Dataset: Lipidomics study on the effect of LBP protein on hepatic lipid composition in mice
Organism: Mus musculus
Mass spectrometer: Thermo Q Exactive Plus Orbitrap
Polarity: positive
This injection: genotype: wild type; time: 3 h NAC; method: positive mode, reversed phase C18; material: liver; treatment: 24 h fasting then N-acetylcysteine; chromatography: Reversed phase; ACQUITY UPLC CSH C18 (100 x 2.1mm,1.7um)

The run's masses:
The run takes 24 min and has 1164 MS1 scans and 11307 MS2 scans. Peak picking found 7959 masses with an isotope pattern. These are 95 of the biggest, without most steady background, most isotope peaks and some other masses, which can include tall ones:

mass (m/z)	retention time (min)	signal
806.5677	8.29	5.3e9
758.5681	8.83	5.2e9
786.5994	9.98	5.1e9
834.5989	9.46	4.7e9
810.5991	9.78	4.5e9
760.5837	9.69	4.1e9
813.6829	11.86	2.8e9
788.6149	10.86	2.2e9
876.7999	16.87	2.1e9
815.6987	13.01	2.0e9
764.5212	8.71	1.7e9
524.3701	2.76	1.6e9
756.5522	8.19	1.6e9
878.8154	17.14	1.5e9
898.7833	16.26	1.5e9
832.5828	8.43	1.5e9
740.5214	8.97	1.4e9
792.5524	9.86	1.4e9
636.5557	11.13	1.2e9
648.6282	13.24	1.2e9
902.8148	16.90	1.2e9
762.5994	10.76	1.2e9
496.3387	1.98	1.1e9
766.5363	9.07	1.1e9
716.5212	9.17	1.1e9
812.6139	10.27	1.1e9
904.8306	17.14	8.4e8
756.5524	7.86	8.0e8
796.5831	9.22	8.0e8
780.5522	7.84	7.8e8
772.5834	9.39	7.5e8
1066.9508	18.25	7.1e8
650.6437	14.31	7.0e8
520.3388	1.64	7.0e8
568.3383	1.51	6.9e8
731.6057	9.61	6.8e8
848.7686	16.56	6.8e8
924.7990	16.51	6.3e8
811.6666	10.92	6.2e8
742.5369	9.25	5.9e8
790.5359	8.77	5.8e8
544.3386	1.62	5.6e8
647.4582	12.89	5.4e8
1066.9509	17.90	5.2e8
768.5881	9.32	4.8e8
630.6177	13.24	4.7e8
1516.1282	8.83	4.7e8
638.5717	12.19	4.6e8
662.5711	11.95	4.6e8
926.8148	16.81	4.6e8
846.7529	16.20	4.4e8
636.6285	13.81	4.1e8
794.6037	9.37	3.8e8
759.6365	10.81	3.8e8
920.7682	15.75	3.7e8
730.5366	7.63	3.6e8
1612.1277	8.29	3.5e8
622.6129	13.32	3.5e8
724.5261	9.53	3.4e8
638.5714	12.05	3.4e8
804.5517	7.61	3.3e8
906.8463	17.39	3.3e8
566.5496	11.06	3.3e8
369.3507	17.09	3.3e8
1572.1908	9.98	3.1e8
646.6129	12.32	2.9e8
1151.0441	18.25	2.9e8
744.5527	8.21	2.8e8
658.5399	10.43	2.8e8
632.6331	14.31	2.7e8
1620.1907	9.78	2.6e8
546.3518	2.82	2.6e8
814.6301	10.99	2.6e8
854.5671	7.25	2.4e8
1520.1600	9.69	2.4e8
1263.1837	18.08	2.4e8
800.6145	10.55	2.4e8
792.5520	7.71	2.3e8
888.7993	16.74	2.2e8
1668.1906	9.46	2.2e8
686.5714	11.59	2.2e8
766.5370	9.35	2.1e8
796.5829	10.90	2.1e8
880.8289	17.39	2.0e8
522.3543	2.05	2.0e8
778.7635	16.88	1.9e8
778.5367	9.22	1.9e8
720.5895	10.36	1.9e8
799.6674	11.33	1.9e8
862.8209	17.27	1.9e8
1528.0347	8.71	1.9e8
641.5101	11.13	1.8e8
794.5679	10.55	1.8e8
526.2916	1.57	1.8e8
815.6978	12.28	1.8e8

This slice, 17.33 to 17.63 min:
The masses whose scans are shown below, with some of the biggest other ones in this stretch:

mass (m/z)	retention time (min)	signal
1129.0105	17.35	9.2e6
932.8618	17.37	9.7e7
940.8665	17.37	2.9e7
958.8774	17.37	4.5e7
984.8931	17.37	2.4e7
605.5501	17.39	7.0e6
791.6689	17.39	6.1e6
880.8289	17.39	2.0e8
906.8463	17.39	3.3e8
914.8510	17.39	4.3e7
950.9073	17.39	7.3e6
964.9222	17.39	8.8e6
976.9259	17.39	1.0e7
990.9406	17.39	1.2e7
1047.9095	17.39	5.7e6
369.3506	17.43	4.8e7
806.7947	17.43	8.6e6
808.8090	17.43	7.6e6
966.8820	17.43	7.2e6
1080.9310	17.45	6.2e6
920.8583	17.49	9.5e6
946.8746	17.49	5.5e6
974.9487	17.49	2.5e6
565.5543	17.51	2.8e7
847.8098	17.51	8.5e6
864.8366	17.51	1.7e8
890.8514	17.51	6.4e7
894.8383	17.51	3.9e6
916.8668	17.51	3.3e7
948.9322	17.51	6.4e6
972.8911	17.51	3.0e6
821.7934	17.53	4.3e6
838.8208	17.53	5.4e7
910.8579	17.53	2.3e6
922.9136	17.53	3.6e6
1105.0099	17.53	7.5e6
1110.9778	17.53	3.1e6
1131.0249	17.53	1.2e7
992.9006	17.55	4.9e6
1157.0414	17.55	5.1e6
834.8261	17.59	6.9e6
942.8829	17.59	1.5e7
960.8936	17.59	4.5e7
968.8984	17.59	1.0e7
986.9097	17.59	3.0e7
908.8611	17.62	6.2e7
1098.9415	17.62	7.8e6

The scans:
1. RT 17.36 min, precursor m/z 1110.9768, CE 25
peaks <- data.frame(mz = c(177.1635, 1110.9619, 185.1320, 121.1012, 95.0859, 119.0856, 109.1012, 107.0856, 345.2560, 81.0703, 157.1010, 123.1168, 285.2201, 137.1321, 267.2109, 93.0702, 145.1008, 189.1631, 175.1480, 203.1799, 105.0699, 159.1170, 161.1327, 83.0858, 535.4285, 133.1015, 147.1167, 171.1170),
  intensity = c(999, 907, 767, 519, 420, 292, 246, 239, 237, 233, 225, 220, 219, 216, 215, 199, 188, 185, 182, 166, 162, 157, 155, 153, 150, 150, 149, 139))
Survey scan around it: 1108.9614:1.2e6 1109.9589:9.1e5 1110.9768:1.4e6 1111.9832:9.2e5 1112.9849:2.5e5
Low-mass fragments fit 121.1012 C9H13+, 119.0856 C9H11+, 109.1012 C8H13+, 107.0856 C8H11+, 95.0859 C7H11+.

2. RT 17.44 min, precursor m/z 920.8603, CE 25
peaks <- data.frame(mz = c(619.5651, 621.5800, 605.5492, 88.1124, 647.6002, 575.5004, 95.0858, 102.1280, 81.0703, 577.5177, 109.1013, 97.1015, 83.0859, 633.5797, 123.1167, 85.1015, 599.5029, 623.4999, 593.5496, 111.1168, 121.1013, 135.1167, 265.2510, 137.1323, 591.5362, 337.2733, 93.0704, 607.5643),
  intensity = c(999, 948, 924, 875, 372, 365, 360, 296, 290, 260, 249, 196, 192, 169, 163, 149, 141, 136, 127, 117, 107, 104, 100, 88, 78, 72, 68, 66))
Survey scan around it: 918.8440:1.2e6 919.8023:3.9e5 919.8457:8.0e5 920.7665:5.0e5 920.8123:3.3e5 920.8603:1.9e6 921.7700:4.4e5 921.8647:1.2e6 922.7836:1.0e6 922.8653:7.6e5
Ion formula probably C58H114NO6+. Confidence 0.87.

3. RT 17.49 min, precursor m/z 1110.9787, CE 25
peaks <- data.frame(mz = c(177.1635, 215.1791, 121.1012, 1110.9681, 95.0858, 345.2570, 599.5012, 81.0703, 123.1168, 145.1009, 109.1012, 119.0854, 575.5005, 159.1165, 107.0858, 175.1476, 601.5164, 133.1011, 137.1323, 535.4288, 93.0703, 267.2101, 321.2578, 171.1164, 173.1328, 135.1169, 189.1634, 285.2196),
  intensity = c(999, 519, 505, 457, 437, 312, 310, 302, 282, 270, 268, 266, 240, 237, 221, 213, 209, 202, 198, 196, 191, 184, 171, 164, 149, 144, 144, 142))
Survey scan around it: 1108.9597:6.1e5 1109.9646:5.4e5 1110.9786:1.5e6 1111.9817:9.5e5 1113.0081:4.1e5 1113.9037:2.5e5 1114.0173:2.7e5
Low-mass fragments fit 145.1009 C11H13+, 123.1168 C9H15+, 121.1012 C9H13+, 95.0858 C7H11+, 81.0703 C6H9+.

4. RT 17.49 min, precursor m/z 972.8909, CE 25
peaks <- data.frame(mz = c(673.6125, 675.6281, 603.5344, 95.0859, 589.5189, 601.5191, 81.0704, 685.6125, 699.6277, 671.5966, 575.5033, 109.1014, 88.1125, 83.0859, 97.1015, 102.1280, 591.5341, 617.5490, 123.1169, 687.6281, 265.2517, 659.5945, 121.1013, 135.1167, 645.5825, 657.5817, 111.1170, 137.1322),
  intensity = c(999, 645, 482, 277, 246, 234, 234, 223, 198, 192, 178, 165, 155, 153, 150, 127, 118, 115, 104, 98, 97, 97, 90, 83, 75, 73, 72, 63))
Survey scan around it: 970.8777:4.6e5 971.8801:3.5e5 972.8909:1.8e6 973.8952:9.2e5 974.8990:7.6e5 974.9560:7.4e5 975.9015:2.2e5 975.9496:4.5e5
Composition C62H118NO6+; not identified further. Confidence 0.99.

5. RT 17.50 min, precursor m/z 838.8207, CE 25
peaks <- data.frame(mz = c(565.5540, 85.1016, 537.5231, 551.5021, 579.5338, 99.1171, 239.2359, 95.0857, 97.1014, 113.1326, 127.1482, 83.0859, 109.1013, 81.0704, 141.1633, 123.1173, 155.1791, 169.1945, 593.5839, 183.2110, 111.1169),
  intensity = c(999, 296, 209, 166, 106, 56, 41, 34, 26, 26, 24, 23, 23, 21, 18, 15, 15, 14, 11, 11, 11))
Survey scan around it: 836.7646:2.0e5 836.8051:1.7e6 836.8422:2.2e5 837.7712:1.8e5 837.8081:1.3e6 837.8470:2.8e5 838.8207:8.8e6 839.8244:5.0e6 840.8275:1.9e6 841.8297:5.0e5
Likely formula C53H104O5 ([M+NH4]+, ion C53H108NO5+). Confidence 0.99.

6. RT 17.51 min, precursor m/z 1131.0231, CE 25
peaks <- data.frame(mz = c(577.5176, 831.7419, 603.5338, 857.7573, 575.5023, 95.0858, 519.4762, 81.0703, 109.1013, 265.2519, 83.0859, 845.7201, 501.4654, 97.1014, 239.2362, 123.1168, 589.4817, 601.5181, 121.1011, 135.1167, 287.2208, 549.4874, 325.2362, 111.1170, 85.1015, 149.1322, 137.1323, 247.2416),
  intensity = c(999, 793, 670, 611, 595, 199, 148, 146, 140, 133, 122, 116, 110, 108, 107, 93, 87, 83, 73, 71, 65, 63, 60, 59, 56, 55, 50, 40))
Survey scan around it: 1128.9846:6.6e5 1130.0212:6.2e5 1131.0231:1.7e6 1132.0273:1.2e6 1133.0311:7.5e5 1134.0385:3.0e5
Ion formula probably C71H136NO8+. Confidence 0.67.

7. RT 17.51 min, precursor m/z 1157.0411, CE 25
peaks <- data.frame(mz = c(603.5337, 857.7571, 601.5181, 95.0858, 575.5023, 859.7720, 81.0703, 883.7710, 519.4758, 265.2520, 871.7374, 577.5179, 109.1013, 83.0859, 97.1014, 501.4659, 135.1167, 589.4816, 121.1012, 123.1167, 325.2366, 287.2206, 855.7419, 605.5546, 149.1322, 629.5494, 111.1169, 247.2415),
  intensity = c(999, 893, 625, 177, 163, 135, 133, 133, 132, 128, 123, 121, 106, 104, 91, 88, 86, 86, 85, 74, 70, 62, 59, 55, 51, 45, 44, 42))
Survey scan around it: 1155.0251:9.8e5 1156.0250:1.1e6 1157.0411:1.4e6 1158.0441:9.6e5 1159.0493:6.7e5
Likely formula C73H134O8 ([M+NH4]+, ion C73H138NO8+).

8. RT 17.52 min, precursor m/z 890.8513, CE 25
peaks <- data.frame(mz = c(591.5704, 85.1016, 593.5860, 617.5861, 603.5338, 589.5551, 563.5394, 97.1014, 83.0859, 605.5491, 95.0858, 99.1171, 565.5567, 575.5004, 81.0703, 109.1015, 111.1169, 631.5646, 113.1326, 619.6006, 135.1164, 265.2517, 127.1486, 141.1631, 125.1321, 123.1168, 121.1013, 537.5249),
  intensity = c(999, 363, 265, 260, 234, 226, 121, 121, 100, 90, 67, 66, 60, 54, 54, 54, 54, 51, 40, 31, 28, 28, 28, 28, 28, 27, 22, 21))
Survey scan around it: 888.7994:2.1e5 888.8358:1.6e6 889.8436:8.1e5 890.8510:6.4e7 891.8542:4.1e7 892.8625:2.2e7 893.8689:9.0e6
Ion formula probably C57H112NO5+.

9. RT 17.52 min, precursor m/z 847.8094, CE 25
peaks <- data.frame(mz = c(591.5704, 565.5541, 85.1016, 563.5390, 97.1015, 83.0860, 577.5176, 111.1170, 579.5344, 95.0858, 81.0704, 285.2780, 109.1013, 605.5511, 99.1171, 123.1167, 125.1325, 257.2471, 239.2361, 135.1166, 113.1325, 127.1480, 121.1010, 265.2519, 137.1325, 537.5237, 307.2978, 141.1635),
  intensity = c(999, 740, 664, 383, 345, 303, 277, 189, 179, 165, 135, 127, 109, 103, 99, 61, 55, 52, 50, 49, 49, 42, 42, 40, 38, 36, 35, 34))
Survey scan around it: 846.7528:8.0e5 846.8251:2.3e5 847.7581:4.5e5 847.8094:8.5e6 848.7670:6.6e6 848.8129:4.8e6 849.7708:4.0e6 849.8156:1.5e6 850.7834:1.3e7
Ion formula probably C55H107O5+.

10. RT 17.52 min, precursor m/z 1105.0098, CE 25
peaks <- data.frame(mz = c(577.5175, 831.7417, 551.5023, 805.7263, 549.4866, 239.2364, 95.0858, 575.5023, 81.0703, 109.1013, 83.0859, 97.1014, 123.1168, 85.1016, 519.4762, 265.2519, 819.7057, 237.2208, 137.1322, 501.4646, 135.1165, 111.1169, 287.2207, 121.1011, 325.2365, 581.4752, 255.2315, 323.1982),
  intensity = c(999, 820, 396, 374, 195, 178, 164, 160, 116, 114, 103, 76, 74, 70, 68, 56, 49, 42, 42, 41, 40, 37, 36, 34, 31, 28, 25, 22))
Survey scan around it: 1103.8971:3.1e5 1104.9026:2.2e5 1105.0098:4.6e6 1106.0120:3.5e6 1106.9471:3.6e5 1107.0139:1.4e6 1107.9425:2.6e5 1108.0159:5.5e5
Composition C69H134NO8+; not identified further. Confidence 0.91.

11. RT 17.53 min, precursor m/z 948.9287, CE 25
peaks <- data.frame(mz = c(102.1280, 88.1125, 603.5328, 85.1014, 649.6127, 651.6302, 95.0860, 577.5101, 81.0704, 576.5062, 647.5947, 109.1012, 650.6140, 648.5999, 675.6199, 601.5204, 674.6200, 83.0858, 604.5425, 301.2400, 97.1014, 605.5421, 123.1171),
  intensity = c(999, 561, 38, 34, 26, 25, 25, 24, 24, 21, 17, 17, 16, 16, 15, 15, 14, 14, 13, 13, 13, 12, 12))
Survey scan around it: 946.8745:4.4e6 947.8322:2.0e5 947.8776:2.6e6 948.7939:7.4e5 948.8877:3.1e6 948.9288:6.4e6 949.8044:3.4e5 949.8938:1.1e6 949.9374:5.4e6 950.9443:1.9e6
Low-mass fragments fit 102.1280 C6H16N+, 88.1125 C5H14N+.

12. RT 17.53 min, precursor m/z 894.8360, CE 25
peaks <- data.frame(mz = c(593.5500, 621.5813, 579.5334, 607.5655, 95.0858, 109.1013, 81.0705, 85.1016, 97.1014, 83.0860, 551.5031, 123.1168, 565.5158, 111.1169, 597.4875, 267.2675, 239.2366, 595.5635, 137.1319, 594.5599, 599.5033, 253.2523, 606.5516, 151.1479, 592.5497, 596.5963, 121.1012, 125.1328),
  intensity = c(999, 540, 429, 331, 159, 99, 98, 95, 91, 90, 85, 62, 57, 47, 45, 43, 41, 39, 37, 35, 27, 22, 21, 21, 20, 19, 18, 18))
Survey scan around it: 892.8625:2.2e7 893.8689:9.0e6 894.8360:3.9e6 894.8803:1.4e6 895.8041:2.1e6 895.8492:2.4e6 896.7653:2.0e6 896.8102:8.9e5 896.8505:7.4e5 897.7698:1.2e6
Ion formula probably C56H110NO6+.

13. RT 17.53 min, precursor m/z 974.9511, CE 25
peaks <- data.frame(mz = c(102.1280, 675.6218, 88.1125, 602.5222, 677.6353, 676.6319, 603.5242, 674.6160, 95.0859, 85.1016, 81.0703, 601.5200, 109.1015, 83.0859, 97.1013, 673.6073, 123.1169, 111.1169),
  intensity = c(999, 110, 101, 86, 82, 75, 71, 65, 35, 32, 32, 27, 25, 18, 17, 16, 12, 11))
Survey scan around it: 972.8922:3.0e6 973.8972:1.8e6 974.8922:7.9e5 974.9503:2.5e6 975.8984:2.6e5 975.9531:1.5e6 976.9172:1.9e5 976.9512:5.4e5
Low-mass fragments fit 102.1280 C6H16N+, 88.1125 C5H14N+.

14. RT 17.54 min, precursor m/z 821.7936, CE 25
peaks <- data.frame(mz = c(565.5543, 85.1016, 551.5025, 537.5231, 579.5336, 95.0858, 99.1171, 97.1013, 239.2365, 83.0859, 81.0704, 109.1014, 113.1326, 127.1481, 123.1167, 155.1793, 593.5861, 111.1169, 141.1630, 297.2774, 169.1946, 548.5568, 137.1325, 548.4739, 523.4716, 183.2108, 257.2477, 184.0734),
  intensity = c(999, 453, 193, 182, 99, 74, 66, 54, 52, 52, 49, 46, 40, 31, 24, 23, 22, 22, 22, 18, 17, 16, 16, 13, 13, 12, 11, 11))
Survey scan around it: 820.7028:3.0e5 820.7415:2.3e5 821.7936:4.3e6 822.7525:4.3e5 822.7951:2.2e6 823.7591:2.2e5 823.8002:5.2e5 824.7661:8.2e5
Comes out with scan 5, and together they fit one molecule, C53H104O5, as [M+NH4]+ there and [M+H]+ here. That would make the ion C53H105O5+.

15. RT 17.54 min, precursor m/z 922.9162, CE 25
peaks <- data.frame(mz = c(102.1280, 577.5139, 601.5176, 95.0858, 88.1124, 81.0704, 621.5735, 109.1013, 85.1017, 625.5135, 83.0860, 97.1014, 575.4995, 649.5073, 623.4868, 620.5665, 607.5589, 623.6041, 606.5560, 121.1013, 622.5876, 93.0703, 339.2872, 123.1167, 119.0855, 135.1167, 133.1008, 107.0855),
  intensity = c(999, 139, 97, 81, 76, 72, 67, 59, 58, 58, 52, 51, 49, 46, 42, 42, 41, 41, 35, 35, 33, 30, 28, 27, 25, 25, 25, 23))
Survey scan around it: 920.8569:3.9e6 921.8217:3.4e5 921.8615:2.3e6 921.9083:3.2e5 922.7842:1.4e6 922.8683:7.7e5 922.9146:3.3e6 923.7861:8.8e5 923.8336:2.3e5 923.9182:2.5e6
Low-mass fragments fit 109.1013 C8H13+, 102.1280 C6H16N+, 95.0858 C7H11+, 88.1124 C5H14N+, 81.0704 C6H9+.

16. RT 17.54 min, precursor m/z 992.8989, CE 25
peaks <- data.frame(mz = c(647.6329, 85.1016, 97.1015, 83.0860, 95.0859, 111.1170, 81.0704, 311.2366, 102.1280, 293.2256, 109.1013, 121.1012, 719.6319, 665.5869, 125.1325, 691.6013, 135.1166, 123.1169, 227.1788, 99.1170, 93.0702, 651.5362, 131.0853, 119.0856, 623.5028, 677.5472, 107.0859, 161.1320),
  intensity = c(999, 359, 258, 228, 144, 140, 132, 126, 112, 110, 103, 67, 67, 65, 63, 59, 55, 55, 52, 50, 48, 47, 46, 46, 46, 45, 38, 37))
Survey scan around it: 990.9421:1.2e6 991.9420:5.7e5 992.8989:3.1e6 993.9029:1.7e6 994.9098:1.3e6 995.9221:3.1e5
Composition C65H118NO5+; not identified further. This ion alone may not settle the call. Confidence 0.90.

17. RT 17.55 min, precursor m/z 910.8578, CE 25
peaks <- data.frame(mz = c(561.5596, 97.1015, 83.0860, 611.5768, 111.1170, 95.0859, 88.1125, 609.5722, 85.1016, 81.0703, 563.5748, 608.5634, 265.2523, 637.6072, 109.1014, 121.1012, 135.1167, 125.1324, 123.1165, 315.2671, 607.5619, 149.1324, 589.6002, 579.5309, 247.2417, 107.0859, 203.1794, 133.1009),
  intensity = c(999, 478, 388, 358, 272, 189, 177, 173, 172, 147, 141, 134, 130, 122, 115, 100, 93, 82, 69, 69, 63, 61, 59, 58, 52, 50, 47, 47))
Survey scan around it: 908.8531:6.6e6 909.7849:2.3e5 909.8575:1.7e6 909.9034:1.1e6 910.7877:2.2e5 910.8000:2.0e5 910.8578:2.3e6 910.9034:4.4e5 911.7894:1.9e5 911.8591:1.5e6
Low-mass fragments fit 111.1170 C8H15+, 97.1015 C7H13+, 95.0859 C7H11+, 88.1125 C5H14N+, 83.0860 C6H11+.

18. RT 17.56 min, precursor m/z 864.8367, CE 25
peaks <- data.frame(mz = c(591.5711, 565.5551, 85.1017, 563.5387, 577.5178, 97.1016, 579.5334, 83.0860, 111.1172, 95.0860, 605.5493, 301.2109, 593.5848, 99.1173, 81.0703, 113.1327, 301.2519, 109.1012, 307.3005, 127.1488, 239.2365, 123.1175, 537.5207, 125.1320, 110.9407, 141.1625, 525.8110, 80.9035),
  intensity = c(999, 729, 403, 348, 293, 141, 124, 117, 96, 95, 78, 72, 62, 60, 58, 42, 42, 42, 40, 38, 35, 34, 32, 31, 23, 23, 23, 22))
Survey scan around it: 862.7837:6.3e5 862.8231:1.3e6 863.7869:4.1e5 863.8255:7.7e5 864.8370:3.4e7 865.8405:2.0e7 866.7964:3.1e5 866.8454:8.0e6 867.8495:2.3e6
Likely formula C55H106O5 ([M+NH4]+, ion C55H110NO5+). Confidence 0.99.

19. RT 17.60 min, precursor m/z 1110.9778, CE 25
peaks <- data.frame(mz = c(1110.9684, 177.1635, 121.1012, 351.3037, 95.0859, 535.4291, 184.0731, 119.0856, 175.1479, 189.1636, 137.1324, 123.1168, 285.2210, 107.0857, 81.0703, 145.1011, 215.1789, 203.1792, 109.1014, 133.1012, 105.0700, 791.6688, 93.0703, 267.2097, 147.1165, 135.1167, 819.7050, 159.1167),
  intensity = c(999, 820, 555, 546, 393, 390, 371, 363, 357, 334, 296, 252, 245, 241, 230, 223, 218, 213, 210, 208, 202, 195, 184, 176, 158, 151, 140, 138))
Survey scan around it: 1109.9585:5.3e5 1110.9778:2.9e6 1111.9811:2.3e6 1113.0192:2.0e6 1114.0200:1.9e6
Low-mass fragments fit 137.1324 C10H17+, 123.1168 C9H15+, 121.1012 C9H13+, 119.0856 C9H11+, 95.0859 C7H11+.

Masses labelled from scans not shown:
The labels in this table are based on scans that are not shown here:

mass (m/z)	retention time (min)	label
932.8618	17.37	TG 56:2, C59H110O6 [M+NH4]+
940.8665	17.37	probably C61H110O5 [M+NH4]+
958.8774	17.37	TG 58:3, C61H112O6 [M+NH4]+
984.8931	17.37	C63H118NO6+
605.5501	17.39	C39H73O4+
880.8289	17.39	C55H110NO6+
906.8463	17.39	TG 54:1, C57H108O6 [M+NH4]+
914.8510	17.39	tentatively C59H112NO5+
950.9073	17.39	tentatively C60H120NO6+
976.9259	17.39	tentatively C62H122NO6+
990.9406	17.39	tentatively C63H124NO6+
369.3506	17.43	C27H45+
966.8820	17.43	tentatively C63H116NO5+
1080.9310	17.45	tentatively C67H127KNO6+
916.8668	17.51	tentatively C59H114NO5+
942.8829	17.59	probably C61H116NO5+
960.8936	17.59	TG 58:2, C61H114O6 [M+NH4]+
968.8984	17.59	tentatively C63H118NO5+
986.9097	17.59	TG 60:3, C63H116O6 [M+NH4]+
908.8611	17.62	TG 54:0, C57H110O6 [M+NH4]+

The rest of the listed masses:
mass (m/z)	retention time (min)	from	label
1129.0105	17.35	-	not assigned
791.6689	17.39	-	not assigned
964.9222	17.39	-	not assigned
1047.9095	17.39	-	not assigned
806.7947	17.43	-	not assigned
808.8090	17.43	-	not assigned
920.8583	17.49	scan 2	tentatively C58H114NO6+
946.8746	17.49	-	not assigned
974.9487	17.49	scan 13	not assigned
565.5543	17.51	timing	probably an in-source fragment of the molecule that gives 864.8366 (C55H106O5)
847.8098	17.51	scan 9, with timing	probably [M+H]+ of the molecule that gives 864.8366 (C55H106O5)
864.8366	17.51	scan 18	probably C55H106O5 [M+NH4]+
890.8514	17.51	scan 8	tentatively C57H112NO5+
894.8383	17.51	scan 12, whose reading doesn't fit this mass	not assigned
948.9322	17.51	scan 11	not assigned
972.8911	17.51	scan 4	C62H118NO6+
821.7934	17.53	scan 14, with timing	probably [M+H]+ of the molecule that gives 838.8208 (C53H104O5)
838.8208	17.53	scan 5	probably C53H104O5 [M+NH4]+
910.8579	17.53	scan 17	not assigned
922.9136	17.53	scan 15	not assigned
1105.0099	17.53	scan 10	C69H134NO8+
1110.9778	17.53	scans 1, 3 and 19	not assigned
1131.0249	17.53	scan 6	tentatively C71H136NO8+
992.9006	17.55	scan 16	probably C65H118NO5+
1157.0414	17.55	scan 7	probably C73H134O8 [M+NH4]+
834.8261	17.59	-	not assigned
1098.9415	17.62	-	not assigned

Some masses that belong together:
- At 17.51 min, 3 masses probably come from one molecule, C55H106O5: 864.8366 [M+NH4]+, 847.8098 [M+H]+ and 565.5543 fragment.
- At 17.53 min, 2 masses probably come from one molecule, C53H104O5: 838.8208 [M+NH4]+ and 821.7934 [M+H]+.